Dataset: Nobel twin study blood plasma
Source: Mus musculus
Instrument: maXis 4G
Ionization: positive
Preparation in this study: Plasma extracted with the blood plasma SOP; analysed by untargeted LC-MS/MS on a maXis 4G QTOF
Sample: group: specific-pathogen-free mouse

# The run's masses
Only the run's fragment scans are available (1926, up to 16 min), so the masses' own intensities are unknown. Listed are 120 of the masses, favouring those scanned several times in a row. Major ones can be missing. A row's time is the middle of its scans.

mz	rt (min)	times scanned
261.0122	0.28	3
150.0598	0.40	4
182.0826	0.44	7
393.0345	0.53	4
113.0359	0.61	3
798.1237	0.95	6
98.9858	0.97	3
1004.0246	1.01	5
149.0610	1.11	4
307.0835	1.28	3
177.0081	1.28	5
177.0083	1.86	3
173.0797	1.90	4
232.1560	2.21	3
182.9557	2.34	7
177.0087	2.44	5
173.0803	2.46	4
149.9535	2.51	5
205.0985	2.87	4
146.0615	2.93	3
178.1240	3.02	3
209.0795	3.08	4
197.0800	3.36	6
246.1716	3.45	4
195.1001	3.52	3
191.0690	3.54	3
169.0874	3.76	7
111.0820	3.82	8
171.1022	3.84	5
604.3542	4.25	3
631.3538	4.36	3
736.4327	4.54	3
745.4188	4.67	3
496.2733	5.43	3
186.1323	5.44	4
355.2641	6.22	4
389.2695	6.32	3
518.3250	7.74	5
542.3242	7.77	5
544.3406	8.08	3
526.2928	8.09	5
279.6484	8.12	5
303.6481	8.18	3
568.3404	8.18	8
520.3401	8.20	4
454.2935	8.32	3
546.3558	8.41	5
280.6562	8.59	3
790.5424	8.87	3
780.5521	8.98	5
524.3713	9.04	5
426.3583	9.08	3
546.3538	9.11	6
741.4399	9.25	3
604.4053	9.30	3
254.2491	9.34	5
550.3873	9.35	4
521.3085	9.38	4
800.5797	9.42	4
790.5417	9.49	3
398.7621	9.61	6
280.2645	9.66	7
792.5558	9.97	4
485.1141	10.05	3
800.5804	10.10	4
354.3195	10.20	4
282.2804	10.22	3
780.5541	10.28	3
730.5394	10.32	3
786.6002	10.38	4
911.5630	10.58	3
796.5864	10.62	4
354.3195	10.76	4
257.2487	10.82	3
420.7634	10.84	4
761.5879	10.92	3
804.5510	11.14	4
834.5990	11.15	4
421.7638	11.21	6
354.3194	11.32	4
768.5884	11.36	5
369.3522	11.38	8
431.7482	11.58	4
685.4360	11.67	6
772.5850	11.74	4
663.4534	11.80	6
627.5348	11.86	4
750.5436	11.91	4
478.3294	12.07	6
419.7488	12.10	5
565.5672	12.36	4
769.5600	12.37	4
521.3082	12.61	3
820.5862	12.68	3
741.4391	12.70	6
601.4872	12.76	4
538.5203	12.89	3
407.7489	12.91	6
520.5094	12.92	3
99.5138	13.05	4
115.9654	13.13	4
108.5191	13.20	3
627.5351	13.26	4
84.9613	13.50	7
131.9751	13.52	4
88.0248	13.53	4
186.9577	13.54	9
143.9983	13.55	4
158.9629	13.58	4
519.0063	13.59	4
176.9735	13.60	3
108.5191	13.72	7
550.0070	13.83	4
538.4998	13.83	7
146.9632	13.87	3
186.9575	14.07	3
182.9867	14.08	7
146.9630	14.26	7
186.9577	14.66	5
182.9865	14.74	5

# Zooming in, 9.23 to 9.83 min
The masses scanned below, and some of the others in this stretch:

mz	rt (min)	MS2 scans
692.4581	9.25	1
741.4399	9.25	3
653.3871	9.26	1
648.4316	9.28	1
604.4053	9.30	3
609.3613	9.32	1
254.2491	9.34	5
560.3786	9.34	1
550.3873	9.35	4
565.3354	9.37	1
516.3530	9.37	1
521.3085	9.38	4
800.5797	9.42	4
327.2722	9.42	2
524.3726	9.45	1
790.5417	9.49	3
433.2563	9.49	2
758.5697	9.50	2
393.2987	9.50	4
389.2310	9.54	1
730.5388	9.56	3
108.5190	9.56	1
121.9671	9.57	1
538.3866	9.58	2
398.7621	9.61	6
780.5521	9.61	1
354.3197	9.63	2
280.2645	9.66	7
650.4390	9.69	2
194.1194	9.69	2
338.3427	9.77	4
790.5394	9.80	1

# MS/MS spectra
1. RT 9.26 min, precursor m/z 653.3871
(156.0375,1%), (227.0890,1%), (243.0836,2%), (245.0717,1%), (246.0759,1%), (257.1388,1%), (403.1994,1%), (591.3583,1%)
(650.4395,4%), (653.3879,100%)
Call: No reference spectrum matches. Formula: undetermined.

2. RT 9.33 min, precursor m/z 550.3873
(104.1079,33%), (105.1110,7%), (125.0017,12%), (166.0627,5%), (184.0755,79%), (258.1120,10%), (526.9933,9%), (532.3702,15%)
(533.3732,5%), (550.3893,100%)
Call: Fragments are those of a lysophosphatidylcholine. Mass fits LPC 20:1, C28H56NO7P, as [M+H]+. The chain is known only by its carbons and double bonds.

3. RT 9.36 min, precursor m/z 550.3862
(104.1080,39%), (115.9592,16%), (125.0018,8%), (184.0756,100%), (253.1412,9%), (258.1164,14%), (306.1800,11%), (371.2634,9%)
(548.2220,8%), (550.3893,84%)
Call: [M+H]+ of LPC 20:1, C28H56NO7P (rule-based lipid annotation).

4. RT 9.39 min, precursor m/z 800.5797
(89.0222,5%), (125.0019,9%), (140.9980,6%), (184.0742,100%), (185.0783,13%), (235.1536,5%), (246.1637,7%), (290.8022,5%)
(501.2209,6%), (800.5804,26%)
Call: Probably PC 36:3;O, C44H82NO9P, as [M+H]+. (p = 0.74)

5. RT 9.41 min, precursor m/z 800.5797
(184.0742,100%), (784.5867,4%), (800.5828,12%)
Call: Probably PC 36:3;O, C44H82NO9P, as [M+H]+. (p = 0.74)

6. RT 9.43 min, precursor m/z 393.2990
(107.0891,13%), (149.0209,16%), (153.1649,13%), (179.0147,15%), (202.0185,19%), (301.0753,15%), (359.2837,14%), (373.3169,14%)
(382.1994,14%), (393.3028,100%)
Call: Best ion formula, uncertain: C24H41O4+. This scan alone may not settle the call. Some main peaks are unassigned, so the spectrum may be mixed.

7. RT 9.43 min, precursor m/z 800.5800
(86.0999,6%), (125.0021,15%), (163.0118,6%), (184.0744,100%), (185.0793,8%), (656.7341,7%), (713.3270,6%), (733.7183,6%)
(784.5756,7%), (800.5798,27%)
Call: Likely formula C44H82NO9P ([M+H]+, ion C44H83NO9P+). (p = 0.78) Class: Glycerophospholipids.

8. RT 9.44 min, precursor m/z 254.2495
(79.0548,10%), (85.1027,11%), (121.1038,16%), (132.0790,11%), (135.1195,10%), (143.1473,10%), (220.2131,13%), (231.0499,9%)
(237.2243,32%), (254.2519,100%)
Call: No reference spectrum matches. Formula: undetermined. Mass differences fit NH3 to 237.2243.

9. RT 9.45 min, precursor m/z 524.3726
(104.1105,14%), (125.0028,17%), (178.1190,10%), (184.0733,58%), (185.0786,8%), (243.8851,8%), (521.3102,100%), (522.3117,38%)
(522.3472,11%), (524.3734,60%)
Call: Ion formula C26H55NO7P+; adduct and structure open. Some main peaks are unassigned, so the spectrum may be mixed.

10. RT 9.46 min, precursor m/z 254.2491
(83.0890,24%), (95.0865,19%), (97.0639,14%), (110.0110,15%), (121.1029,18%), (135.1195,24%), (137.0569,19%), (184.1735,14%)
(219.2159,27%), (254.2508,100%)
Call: Ion formula C16H32NO+; adduct and structure open. This scan alone may not settle the call.

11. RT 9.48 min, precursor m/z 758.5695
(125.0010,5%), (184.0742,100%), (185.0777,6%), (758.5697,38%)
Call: Level 3: PC 34:2 | C42H80NO8P | [M+H]+. Sum composition; the individual chains are not resolved.

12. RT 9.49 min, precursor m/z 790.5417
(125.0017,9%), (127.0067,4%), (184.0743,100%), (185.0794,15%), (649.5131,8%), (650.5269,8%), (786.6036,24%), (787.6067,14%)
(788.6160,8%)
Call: Ion formula C45H77NO8P+; adduct and structure open. (p = 0.99) Class: Glycerophospholipids.

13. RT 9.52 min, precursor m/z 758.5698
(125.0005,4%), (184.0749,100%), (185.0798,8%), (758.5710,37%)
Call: Fragments: 184.0749 C5H15NO4P+, 125.0005 C2H6O4P+. Tentatively the lipid PC 34:2 (C42H80NO8P, [M+H]+). (p = 0.54)

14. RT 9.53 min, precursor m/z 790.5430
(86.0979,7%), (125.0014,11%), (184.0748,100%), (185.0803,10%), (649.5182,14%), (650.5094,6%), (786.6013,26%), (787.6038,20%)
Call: Ion formula C45H77NO8P+; adduct and structure open. (p = 0.99) Class: Glycerophospholipids.

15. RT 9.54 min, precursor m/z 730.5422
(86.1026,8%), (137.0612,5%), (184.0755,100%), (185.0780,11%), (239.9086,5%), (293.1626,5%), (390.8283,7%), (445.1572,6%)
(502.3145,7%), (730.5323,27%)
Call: PC 32:2, C40H76NO8P, [M+H]+; phosphatidylcholine by its class-specific fragments. Only the total of carbons and double bonds is known.

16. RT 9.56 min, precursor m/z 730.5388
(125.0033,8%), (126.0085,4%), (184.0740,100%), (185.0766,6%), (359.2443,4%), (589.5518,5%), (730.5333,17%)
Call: PC 32:2, C40H76NO8P, [M+H]+; phosphatidylcholine by its class-specific fragments. Sum composition; the individual chains are not resolved.

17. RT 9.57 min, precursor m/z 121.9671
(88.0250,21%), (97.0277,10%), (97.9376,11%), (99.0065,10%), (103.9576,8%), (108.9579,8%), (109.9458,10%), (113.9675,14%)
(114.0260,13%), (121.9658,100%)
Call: Reads as inorganic or metal-containing ion. This scan alone may not settle the call. (p = 0.75)

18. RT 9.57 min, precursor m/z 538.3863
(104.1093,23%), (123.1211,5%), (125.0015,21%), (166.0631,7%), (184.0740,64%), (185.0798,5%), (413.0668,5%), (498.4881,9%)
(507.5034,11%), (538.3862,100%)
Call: Lipid: LPC 19:0 (C27H56NO7P, [M+H]+). Branching and the place of the chain on the backbone are not determined.

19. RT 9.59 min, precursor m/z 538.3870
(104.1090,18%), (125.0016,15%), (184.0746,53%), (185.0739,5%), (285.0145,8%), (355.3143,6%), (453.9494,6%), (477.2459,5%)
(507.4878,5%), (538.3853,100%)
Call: Peaks explained: 184.0746 C5H15NO4P+, 125.0016 C2H6O4P+. LPC 19:0, C27H56NO7P, [M+H]+; lysophosphatidylcholine by its class-specific fragments.

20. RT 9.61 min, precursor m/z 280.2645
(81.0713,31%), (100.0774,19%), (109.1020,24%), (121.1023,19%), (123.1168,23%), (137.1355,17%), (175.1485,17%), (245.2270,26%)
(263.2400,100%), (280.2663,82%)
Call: Tentatively the lipid FA 18:2 amide (C18H33NO, [M+H]+). (p = 0.56)

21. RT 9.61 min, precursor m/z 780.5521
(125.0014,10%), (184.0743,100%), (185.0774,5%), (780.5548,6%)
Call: Likely formula C44H78NO8P ([M+H]+, ion C44H79NO8P+). (p = 0.97)

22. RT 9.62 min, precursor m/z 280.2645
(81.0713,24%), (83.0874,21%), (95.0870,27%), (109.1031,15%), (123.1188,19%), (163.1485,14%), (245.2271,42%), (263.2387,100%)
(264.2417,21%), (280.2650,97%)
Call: Tentatively the lipid FA 18:2 amide (C18H33NO, [M+H]+). (p = 0.56)

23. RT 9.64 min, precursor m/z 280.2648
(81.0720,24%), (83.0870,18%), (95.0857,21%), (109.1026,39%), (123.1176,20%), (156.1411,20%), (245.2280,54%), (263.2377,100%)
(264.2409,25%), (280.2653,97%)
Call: Tentatively the lipid FA 18:2 amide (C18H33NO, [M+H]+). (p = 0.56)

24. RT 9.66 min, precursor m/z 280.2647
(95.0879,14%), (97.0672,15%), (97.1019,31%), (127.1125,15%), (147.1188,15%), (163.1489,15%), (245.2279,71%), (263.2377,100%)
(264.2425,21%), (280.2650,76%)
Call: Assigned ions: 263.2377 C18H31O+, 245.2279 C18H29+, 97.1019 C7H13+. Tentatively the lipid FA 18:2 amide (C18H33NO, [M+H]+). (p = 0.56)

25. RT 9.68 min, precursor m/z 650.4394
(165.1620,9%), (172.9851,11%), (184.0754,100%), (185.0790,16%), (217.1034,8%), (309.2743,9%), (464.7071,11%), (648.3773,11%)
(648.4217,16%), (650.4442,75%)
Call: Probably PC 25:1;O, C33H64NO9P, as [M+H]+. (p = 0.74)

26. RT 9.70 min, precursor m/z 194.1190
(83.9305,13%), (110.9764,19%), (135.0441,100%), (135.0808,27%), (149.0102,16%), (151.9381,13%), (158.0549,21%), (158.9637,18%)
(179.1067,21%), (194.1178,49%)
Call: Best ion formula, uncertain: C11H16NO2+. This scan alone may not settle the call.

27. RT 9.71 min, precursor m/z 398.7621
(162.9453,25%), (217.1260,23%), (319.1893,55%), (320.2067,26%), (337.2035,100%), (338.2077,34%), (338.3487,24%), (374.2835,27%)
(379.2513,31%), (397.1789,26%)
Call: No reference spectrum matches. Formula: undetermined.

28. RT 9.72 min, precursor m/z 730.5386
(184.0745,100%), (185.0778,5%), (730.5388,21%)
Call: PC 32:2, C40H76NO8P, [M+H]+; phosphatidylcholine by its class-specific fragments. Sum composition; the individual chains are not resolved.

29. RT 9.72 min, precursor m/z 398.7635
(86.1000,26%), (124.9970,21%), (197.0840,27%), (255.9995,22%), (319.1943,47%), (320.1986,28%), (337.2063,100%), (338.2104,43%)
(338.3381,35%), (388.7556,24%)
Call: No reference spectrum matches. Formula: undetermined.

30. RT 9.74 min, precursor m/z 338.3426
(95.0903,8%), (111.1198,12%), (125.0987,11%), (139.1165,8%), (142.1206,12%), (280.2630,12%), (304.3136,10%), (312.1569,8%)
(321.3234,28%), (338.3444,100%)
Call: Best ion formula, uncertain: C22H44NO+.

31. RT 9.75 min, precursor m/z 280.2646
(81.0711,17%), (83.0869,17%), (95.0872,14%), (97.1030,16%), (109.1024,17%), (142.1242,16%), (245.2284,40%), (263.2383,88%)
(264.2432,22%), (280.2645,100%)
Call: Tentatively the lipid FA 18:2 amide (C18H33NO, [M+H]+). (p = 0.56)

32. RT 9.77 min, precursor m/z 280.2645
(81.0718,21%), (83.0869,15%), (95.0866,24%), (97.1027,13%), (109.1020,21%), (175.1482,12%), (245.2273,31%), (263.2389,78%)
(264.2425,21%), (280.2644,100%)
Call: Assigned ions: 263.2389 C18H31O+, 245.2273 C18H29+, 95.0866 C7H11+. Ion formula C18H34NO+; adduct and structure open. (p = 0.99)

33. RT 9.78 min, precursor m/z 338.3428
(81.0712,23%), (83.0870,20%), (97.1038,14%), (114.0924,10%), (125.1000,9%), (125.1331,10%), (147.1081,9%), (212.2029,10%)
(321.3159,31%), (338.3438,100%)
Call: Peaks explained: 321.3159 C22H41O+, 114.0924 C6H12NO+, 83.0870 C6H11+, 81.0712 C6H9+. Best ion formula, uncertain: C22H44NO+.

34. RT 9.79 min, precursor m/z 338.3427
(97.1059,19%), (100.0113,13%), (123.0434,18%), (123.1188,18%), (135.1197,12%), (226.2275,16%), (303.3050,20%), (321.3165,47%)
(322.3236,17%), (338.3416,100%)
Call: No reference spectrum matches. Formula: undetermined.

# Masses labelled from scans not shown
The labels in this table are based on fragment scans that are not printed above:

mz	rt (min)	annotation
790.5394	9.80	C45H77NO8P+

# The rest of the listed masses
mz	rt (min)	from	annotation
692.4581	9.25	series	probably an ethoxylated polymer, in a series 44.026 Da apart in neutral mass
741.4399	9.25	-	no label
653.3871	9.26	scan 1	no label
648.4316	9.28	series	probably an ethoxylated polymer, in a series 44.026 Da apart in neutral mass
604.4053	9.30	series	probably an ethoxylated polymer, in a series 44.026 Da apart in neutral mass
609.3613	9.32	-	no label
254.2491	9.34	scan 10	probably C16H32NO+
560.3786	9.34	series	probably an ethoxylated polymer, in a series 44.026 Da apart in neutral mass
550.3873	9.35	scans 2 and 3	LPC 20:1, C28H56NO7P [M+H]+
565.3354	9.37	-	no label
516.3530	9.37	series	probably an ethoxylated polymer, in a series 44.026 Da apart in neutral mass
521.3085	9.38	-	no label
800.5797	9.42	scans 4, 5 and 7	likely PC 36:3;O, C44H82NO9P [M+H]+
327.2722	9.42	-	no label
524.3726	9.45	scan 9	probably C26H55NO7P+ (the spectrum may be mixed)
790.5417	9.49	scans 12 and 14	C45H77NO8P+
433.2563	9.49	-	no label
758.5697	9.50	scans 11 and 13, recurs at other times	PC 34:2, C42H80NO8P [M+H]+ (perhaps background, or a peak's tail)
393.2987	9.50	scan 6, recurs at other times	tentatively C24H41O4+ (the spectrum may be mixed) (perhaps background, or a peak's tail)
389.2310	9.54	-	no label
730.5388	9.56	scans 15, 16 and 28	PC 32:2, C40H76NO8P [M+H]+
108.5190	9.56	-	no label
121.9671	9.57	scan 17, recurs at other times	probably an inorganic or metal-containing ion (perhaps background, or a peak's tail)
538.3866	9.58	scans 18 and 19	LPC 19:0, C27H56NO7P [M+H]+
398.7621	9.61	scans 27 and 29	no label
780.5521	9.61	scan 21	probably C44H78NO8P [M+H]+
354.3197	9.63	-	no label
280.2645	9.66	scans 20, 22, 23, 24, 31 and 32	tentatively FA 18:2 amide, C18H33NO [M+H]+
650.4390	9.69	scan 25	likely PC 25:1;O, C33H64NO9P [M+H]+
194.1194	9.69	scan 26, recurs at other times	tentatively C11H16NO2+ (perhaps background, or a peak's tail)
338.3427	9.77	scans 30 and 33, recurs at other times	tentatively C22H44NO+ (perhaps background, or a peak's tail)